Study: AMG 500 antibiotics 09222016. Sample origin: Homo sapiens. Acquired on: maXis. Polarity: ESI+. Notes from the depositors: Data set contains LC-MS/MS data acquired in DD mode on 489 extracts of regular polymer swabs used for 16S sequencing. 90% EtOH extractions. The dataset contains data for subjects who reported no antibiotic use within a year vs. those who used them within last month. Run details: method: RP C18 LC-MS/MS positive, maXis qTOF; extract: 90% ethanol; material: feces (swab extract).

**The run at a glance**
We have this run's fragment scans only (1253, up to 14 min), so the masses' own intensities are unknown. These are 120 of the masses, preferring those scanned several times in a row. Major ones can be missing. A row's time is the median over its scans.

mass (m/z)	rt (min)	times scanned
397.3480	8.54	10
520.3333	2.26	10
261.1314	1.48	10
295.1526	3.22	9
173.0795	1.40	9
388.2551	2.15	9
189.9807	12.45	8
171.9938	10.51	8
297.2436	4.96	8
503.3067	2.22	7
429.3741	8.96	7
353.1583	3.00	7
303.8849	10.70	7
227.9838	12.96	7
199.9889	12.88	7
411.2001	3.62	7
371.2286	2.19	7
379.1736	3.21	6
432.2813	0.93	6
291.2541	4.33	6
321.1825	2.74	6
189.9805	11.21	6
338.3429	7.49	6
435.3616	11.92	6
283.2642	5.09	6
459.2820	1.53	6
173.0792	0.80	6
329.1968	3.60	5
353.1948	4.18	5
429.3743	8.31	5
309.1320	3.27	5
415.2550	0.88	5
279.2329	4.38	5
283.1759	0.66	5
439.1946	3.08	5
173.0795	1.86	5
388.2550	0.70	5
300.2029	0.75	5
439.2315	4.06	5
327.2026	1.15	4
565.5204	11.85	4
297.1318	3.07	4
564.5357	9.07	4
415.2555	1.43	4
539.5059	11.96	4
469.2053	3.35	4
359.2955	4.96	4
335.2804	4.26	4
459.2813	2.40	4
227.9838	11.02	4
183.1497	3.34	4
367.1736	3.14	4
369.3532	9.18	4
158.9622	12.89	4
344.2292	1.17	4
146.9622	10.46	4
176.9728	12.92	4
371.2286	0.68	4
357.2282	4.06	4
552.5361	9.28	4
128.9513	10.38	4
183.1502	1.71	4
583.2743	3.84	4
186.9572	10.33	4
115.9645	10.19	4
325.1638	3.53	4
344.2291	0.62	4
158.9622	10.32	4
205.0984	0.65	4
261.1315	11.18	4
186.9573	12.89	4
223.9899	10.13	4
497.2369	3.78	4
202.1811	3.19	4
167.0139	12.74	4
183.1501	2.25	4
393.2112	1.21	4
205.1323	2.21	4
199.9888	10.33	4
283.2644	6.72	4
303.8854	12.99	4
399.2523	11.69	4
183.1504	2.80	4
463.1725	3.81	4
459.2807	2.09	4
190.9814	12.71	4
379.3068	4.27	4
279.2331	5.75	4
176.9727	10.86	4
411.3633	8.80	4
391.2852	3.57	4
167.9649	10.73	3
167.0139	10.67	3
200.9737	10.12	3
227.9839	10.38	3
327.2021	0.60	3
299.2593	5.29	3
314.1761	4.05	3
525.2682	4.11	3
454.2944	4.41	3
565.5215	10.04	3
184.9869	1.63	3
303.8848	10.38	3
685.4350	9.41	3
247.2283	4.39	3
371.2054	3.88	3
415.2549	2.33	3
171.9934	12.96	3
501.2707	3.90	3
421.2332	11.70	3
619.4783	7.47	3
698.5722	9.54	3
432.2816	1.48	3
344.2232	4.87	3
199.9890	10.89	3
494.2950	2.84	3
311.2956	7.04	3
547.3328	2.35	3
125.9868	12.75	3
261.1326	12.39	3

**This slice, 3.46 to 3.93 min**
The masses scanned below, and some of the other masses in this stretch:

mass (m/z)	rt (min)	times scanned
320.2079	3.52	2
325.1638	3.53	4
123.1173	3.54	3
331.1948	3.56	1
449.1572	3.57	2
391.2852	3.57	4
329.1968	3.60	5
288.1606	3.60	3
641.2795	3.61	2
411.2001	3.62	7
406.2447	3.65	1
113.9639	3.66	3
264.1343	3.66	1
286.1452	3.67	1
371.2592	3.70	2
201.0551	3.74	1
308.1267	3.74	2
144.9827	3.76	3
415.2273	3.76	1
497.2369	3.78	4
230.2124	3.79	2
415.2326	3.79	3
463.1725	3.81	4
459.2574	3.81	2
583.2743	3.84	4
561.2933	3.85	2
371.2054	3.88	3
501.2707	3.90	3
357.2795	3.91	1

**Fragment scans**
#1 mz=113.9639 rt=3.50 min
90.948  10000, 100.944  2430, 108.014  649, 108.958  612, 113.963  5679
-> Probably not a sample metabolite as such: iron adduct ion, FeC2H4NO+. A better scan would help confirm this.

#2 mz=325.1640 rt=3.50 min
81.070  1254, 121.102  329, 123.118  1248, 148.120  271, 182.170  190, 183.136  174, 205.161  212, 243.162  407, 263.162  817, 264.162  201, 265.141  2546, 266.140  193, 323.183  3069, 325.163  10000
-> Ion C15H26NaO6+, likely [M+Na]+ of C15H26O6; structure open.
Structure candidates for C15H26O6 [M+Na]+, most likely first:
2,2-bis(acetyloxymethyl)heptyl acetate, CCCCCC(COC(C)=O)(COC(C)=O)COC(C)=O, p=8%
(3,6-diacetyloxy-2,4-dimethylheptyl) acetate, CC(=O)OCC(C)C(OC(C)=O)C(C)CC(C)OC(C)=O, p=8%
none of these, p=84%
Peak formulas, by exact mass:
m/z 325.163 C15H26NaO6+ precursor
m/z 265.141 C13H22NaO4+ loss of C2H4O2
m/z 263.162 C14H24NaO3+ loss of CH2O3
m/z 183.136 C9H20NaO2+
m/z 123.118 C9H15+
m/z 121.102 C9H13+
m/z 81.070 C6H9+

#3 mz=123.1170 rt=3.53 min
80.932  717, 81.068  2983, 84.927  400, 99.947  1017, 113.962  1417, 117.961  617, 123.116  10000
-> Tentative composition C9H15+.

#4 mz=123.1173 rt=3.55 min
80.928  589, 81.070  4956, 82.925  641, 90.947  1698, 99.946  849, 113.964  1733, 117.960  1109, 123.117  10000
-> Tentative composition C9H15+.

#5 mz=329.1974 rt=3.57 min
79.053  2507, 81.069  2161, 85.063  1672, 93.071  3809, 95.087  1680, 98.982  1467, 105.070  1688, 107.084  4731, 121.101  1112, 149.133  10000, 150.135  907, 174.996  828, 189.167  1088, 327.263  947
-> Ion C17H29O6+, likely [M+H]+ of C17H28O6; structure open. A better scan would help confirm this.
Peak formulas, by exact mass:
m/z 149.133 C11H17+
m/z 121.101 C9H13+
m/z 105.070 C8H9+
m/z 93.071 C7H9+
m/z 81.069 C6H9+
m/z 79.053 C6H7+

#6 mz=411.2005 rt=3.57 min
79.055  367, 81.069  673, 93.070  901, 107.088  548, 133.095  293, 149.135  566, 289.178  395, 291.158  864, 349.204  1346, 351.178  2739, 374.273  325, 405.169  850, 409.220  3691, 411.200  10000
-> Ion C19H32NaO8+, likely [M+Na]+ of C19H32O8; structure open.

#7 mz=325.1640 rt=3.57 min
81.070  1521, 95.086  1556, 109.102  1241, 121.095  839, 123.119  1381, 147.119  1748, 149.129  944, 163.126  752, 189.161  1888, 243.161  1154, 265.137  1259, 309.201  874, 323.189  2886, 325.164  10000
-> Tentative composition C15H26NaO6+. A better scan would help confirm this.

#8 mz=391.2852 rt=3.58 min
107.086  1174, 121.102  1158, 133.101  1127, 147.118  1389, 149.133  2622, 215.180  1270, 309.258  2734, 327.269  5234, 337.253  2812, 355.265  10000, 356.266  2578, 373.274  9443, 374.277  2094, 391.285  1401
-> Tentatively 12-Ketolithocholic acid, CC(CCC(=O)O)C1CCC2C3CCC4CC(O)CCC4(C)C3CC(=O)C12C (C24H38O4, [M+H]+).
Structure candidates for C24H38O4 [M+H]+, most likely first:
12-Ketolithocholic acid, CC(CCC(=O)O)C1CCC2C3CCC4CC(O)CCC4(C)C3CC(=O)C12C, p=59%
CC(CCC(=O)O)C1CCC2C3CCC4CCCCC4(C)C3C(=O)C(O)C12C, p=7%
3beta-Hydroxy-11-oxo-5beta-cholan-24-oic Acid, CC(CCC(=O)O)C1CCC2C3CCC4CC(O)CCC4(C)C3C(=O)CC12C, p=4%
3a,7k-chenodeoxy-cholic-acid, CC(CCC(=O)O)C1CCC2C3C(=O)CC4CC(O)CCC4(C)C3CCC12C, p=4%
7beta-Hydroxy-12-oxo-5beta-cholan-24-oic Acid, CC(CCC(=O)O)C1CCC2C3C(O)CC4CCCCC4(C)C3CC(=O)C12C, p=4%
none of these, p=22%
Peak formulas, by exact mass:
m/z 391.285 C24H39O4+ precursor
m/z 373.274 C24H37O3+ loss of H2O
m/z 355.265 C24H35O2+ loss of 2 H2O
m/z 337.253 C24H33O+ loss of 3 H2O
m/z 327.269 C23H35O+ loss of CH2O2 + H2O
m/z 309.258 C23H33+
m/z 215.180 C16H23+
m/z 149.133 C11H17+
m/z 147.118 C11H15+
m/z 133.101 C10H13+
m/z 121.102 C9H13+
m/z 107.086 C8H11+

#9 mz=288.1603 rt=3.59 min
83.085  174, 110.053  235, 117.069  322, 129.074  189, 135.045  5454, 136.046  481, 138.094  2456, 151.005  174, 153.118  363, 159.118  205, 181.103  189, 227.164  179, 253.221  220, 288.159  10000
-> Ion formula C17H22NO3+; adduct and structure open. A better scan would help confirm this.
Peak formulas, by exact mass:
m/z 288.159 C17H22NO3+ precursor
m/z 135.045 C8H7O2+
m/z 117.069 C9H9+

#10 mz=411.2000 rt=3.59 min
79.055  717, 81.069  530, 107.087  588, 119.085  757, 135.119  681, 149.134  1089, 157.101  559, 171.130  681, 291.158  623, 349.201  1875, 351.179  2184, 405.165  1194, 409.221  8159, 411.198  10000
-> Tentative composition C19H32NaO8+.

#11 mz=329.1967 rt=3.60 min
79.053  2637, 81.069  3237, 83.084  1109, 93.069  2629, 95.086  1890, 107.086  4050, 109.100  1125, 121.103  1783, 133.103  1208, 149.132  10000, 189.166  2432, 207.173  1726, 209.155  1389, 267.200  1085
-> Ion C17H29O6+, likely [M+H]+ of C17H28O6; structure open. Class: Carboxylic acids and derivatives. A better scan would help confirm this.
Peak formulas, by exact mass:
m/z 209.155 C13H21O2+
m/z 149.132 C11H17+
m/z 109.100 C8H13+
m/z 107.086 C8H11+
m/z 95.086 C7H11+
m/z 93.069 C7H9+
m/z 81.069 C6H9+

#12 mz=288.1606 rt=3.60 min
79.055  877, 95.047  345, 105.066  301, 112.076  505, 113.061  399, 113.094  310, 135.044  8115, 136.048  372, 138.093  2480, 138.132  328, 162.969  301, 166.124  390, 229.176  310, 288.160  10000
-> Tentatively Piperanine, O=C(C=CCCc1ccc2c(c1)OCO2)N1CCCCC1 (C17H21NO3, [M+H]+). A better scan would help confirm this.
Structure candidates for C17H21NO3 [M+H]+, most likely first:
Piperanine, O=C(C=CCCc1ccc2c(c1)OCO2)N1CCCCC1, p=52%
none of these, p=48%
Peak formulas, by exact mass:
m/z 288.160 C17H22NO3+ precursor
m/z 138.093 C8H12NO+
m/z 135.044 C8H7O2+
m/z 112.076 C6H10NO+
m/z 79.055 C6H7+

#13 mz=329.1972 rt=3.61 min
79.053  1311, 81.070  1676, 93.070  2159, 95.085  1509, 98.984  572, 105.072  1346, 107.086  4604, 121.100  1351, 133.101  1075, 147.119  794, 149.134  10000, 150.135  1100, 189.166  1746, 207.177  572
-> Ion formula C17H29O6+; adduct and structure open. A better scan would help confirm this. Some main peaks are unassigned, so the spectrum may be mixed.

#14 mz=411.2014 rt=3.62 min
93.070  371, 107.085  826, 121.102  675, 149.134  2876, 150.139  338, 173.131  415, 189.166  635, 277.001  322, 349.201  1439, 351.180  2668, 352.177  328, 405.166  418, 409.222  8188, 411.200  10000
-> Ion C19H32NaO8+, likely [M+Na]+ of C19H32O8; structure open.

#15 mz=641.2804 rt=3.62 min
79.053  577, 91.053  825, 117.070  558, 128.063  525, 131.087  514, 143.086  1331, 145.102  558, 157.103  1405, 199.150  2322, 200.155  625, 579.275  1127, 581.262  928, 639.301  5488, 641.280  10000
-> Neutral losses: C2H4O2 to 581.262. Fragments with one fitting formula: 145.102 C11H13+, 143.086 C11H11+, 117.070 C9H9+.

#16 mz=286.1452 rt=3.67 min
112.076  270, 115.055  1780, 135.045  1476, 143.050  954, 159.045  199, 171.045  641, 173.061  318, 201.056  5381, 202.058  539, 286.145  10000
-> [M+H]+ of Piperine (C17H19NO3); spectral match. O=C(C=CC=Cc1ccc2c(c1)OCO2)N1CCCCC1 Isomers are not excluded. (Alkaloids and derivatives).
Peak formulas, by exact mass:
m/z 286.145 C17H20NO3+ precursor
m/z 201.056 C12H9O3+ (piece *C(=O)C=CC=Cc1ccc2c(c1)OCO2)
m/z 173.061 C11H9O2+ (piece *C=CC=Cc1ccc2c(c1)OCO2)
m/z 171.045 C11H7O2+
m/z 159.045 C10H7O2+
m/z 143.050 C10H7O+
m/z 135.045 C8H7O2+
m/z 115.055 C9H7+
m/z 112.076 C6H10NO+ (piece *C(=O)N1CCCCC1)

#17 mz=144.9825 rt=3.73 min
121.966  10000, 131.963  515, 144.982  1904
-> Likely inorganic or metal-containing ion. A better scan would help confirm this.

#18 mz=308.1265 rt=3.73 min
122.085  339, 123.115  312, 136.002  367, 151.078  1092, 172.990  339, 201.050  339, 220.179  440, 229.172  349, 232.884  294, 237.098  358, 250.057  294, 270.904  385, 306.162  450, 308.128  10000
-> Appears at about the same time as scan 16, and together they fit one molecule, C17H19NO3, as [M+H]+ there and [M+Na]+ here. That would make the ion C17H19NNaO3+.

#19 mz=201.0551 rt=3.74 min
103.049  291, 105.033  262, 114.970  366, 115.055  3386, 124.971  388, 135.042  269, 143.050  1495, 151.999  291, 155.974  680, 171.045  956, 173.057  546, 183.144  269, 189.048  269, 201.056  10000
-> Ion formula C12H9O3+; adduct and structure open. Class: Benzodioxoles.
Peak formulas, by exact mass:
m/z 201.056 C12H9O3+ precursor
m/z 171.045 C11H7O2+ loss of CH2O
m/z 143.050 C10H7O+ loss of C2H2O2
m/z 115.055 C9H7+ loss of C3H2O3
m/z 105.033 C7H5O+ loss of C5H4O2

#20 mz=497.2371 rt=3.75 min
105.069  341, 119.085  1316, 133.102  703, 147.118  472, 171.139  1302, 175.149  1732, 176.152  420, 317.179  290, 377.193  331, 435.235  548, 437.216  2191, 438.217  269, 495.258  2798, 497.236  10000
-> Tentative composition C23H38NaO10+.
Peak formulas, by exact mass:
m/z 497.236 C23H38NaO10+ precursor
m/z 437.216 C21H34NaO8+ loss of C2H4O2
m/z 435.235 C22H36NaO7+ loss of CH2O3
m/z 377.193 C19H30NaO6+
m/z 175.149 C13H19+
m/z 171.139 C10H19O2+
m/z 147.118 C11H15+
m/z 133.102 C10H13+
m/z 119.085 C9H11+

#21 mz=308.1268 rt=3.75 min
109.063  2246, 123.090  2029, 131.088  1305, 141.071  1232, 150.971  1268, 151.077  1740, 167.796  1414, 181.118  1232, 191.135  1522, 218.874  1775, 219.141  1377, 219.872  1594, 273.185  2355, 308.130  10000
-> Elutes with scan 16, and the two masses fit one molecule, C17H19NO3, as [M+H]+ there and [M+Na]+ here. Going by this scan only: Fragments with one fitting formula: 151.077 C9H11O2+, 141.071 C11H9+.

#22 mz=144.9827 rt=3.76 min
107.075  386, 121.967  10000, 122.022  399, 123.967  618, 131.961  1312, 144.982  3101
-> Likely inorganic or metal-containing ion.

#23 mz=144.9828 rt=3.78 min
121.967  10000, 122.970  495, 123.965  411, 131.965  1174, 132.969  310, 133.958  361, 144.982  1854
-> Likely inorganic or metal-containing ion.

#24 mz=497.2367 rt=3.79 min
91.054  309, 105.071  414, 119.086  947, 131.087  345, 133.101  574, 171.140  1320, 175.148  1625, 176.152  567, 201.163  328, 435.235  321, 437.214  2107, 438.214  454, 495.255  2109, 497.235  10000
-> Tentative composition C23H38NaO10+.
Peak formulas, by exact mass:
m/z 497.235 C23H38NaO10+ precursor
m/z 437.214 C21H34NaO8+ loss of C2H4O2
m/z 435.235 C22H36NaO7+ loss of CH2O3
m/z 175.148 C13H19+
m/z 133.101 C10H13+
m/z 119.086 C9H11+
m/z 105.071 C8H9+
m/z 91.054 C7H7+

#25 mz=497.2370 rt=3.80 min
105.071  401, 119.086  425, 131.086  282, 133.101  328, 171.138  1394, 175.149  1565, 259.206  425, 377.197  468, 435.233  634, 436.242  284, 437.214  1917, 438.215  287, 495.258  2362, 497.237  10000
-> Tentative composition C23H38NaO10+.
Peak formulas, by exact mass:
m/z 497.237 C23H38NaO10+ precursor
m/z 437.214 C21H34NaO8+ loss of C2H4O2
m/z 436.242 C22H37NaO7+•
m/z 175.149 C13H19+
m/z 171.138 C10H19O2+
m/z 133.101 C10H13+
m/z 131.086 C10H11+
m/z 119.086 C9H11+
m/z 105.071 C8H9+

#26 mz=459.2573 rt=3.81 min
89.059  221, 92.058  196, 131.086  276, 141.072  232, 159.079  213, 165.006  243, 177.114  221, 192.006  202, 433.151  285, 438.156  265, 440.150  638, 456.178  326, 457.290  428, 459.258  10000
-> Fragments with one fitting formula: 131.086 C10H11+.

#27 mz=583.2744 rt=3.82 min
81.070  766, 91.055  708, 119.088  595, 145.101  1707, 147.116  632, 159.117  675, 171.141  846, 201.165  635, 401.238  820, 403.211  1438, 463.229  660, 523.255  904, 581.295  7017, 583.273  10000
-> Tentative composition C27H44NaO12+. A better scan would help confirm this.

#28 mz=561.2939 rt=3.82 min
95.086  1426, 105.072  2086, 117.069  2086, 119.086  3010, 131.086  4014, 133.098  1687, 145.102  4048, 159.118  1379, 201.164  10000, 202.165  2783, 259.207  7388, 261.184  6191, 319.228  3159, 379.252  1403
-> Fragments with one fitting formula: 159.118 C12H15+, 145.102 C11H13+, 131.086 C10H11+, 119.086 C9H11+, 95.086 C7H11+.

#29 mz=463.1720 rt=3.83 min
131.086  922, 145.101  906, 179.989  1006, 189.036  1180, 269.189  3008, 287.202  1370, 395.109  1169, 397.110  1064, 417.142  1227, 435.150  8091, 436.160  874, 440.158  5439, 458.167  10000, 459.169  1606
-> Neutral losses: C5H8 to 395.109. Fragments with one fitting formula: 145.101 C11H13+, 131.086 C10H11+.

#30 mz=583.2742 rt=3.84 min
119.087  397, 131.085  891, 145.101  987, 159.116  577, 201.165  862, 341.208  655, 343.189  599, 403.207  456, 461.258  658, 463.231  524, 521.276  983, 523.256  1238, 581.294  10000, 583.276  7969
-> Tentative composition C27H44NaO12+. A better scan would help confirm this.

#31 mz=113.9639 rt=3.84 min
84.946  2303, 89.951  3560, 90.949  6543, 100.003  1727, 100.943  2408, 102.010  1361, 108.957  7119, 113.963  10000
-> Probably not a sample metabolite as such: iron adduct ion, FeC2H4NO+.

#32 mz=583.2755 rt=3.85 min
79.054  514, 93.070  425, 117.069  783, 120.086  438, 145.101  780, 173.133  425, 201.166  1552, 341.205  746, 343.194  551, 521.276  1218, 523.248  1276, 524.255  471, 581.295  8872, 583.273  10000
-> Tentative composition C27H44NaO12+. A better scan would help confirm this.

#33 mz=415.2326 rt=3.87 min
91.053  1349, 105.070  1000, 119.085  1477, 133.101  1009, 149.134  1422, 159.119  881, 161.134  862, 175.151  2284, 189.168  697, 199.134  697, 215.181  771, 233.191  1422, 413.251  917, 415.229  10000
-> Fragments with one fitting formula: 161.134 C12H17+, 149.134 C11H17+, 105.070 C8H9+.

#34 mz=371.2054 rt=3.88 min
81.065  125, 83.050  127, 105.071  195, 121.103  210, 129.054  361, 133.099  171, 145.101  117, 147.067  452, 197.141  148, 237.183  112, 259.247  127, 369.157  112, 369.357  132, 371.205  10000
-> Fragments with one fitting formula: 145.101 C11H13+, 105.071 C8H9+, 83.050 C5H7O+.

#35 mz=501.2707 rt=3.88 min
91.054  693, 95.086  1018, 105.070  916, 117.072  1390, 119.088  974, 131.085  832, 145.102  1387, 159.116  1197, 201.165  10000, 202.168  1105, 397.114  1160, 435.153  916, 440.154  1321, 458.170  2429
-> Tentative composition C25H41O10+. A better scan would help confirm this.
Peak formulas, by exact mass:
m/z 201.165 C15H21+
m/z 159.116 C12H15+
m/z 145.102 C11H13+
m/z 131.085 C10H11+
m/z 105.070 C8H9+
m/z 95.086 C7H11+
m/z 91.054 C7H7+

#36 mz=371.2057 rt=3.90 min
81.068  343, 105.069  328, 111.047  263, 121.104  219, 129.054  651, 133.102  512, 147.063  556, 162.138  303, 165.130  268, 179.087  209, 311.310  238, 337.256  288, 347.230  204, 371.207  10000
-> Fragments with one fitting formula: 133.102 C10H13+.

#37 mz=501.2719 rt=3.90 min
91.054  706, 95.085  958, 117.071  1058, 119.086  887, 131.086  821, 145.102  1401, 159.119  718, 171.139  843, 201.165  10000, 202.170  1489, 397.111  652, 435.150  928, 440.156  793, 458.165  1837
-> Ion C25H41O10+, likely [M+H]+ of C25H40O10; structure open.
Peak formulas, by exact mass:
m/z 201.165 C15H21+
m/z 171.139 C10H19O2+
m/z 145.102 C11H13+
m/z 131.086 C10H11+
m/z 119.086 C9H11+
m/z 117.071 C9H9+
m/z 95.085 C7H11+
m/z 91.054 C7H7+

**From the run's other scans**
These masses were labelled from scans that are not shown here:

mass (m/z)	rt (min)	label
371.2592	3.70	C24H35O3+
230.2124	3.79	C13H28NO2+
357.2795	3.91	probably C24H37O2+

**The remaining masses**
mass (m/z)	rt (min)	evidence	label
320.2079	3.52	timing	probably [M+NH4]+ of the molecule that gives 325.1638 (C15H26O6)
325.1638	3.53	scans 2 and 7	probably C15H26O6 [M+Na]+
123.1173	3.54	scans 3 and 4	tentatively C9H15+
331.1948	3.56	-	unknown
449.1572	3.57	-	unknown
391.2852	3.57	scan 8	tentatively 12-Ketolithocholic acid, C24H38O4 [M+H]+
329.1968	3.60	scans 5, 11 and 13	probably C17H28O6 [M+H]+
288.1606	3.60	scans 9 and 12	tentatively Piperanine, C17H21NO3 [M+H]+
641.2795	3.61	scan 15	unknown
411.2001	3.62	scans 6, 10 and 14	probably C19H32O8 [M+Na]+
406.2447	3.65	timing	probably [M+NH4]+ of the molecule that gives 411.2001 (C19H32O8)
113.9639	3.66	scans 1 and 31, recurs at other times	probably an iron adduct ion (perhaps background, or a peak's tail)
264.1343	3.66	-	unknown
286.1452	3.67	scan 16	putatively Piperine, C17H19NO3 [M+H]+
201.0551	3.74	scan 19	C12H9O3+
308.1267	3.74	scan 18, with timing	probably [M+Na]+ of the molecule that gives 286.1452 (putatively Piperine)
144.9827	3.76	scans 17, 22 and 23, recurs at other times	probably an inorganic or metal-containing ion (perhaps background, or a peak's tail)
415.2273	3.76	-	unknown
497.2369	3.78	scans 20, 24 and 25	tentatively C23H38NaO10+
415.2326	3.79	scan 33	unknown
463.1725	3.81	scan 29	unknown
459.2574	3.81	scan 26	unknown
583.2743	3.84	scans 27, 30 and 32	tentatively C27H44NaO12+
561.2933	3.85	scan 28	unknown
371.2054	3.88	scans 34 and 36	unknown
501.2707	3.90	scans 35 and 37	probably C25H40O10 [M+H]+

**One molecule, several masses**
- At 3.53 min, 2 masses probably come from one molecule, C15H26O6: 325.1638 [M+Na]+ and 320.2079 [M+NH4]+.
- At 3.62 min, 2 masses probably come from one molecule, C19H32O8: 411.2001 [M+Na]+ and 406.2447 [M+NH4]+.
- At 3.67 min, 2 masses probably come from one molecule, putatively Piperine (C17H19NO3): 286.1452 [M+H]+ and 308.1267 [M+Na]+.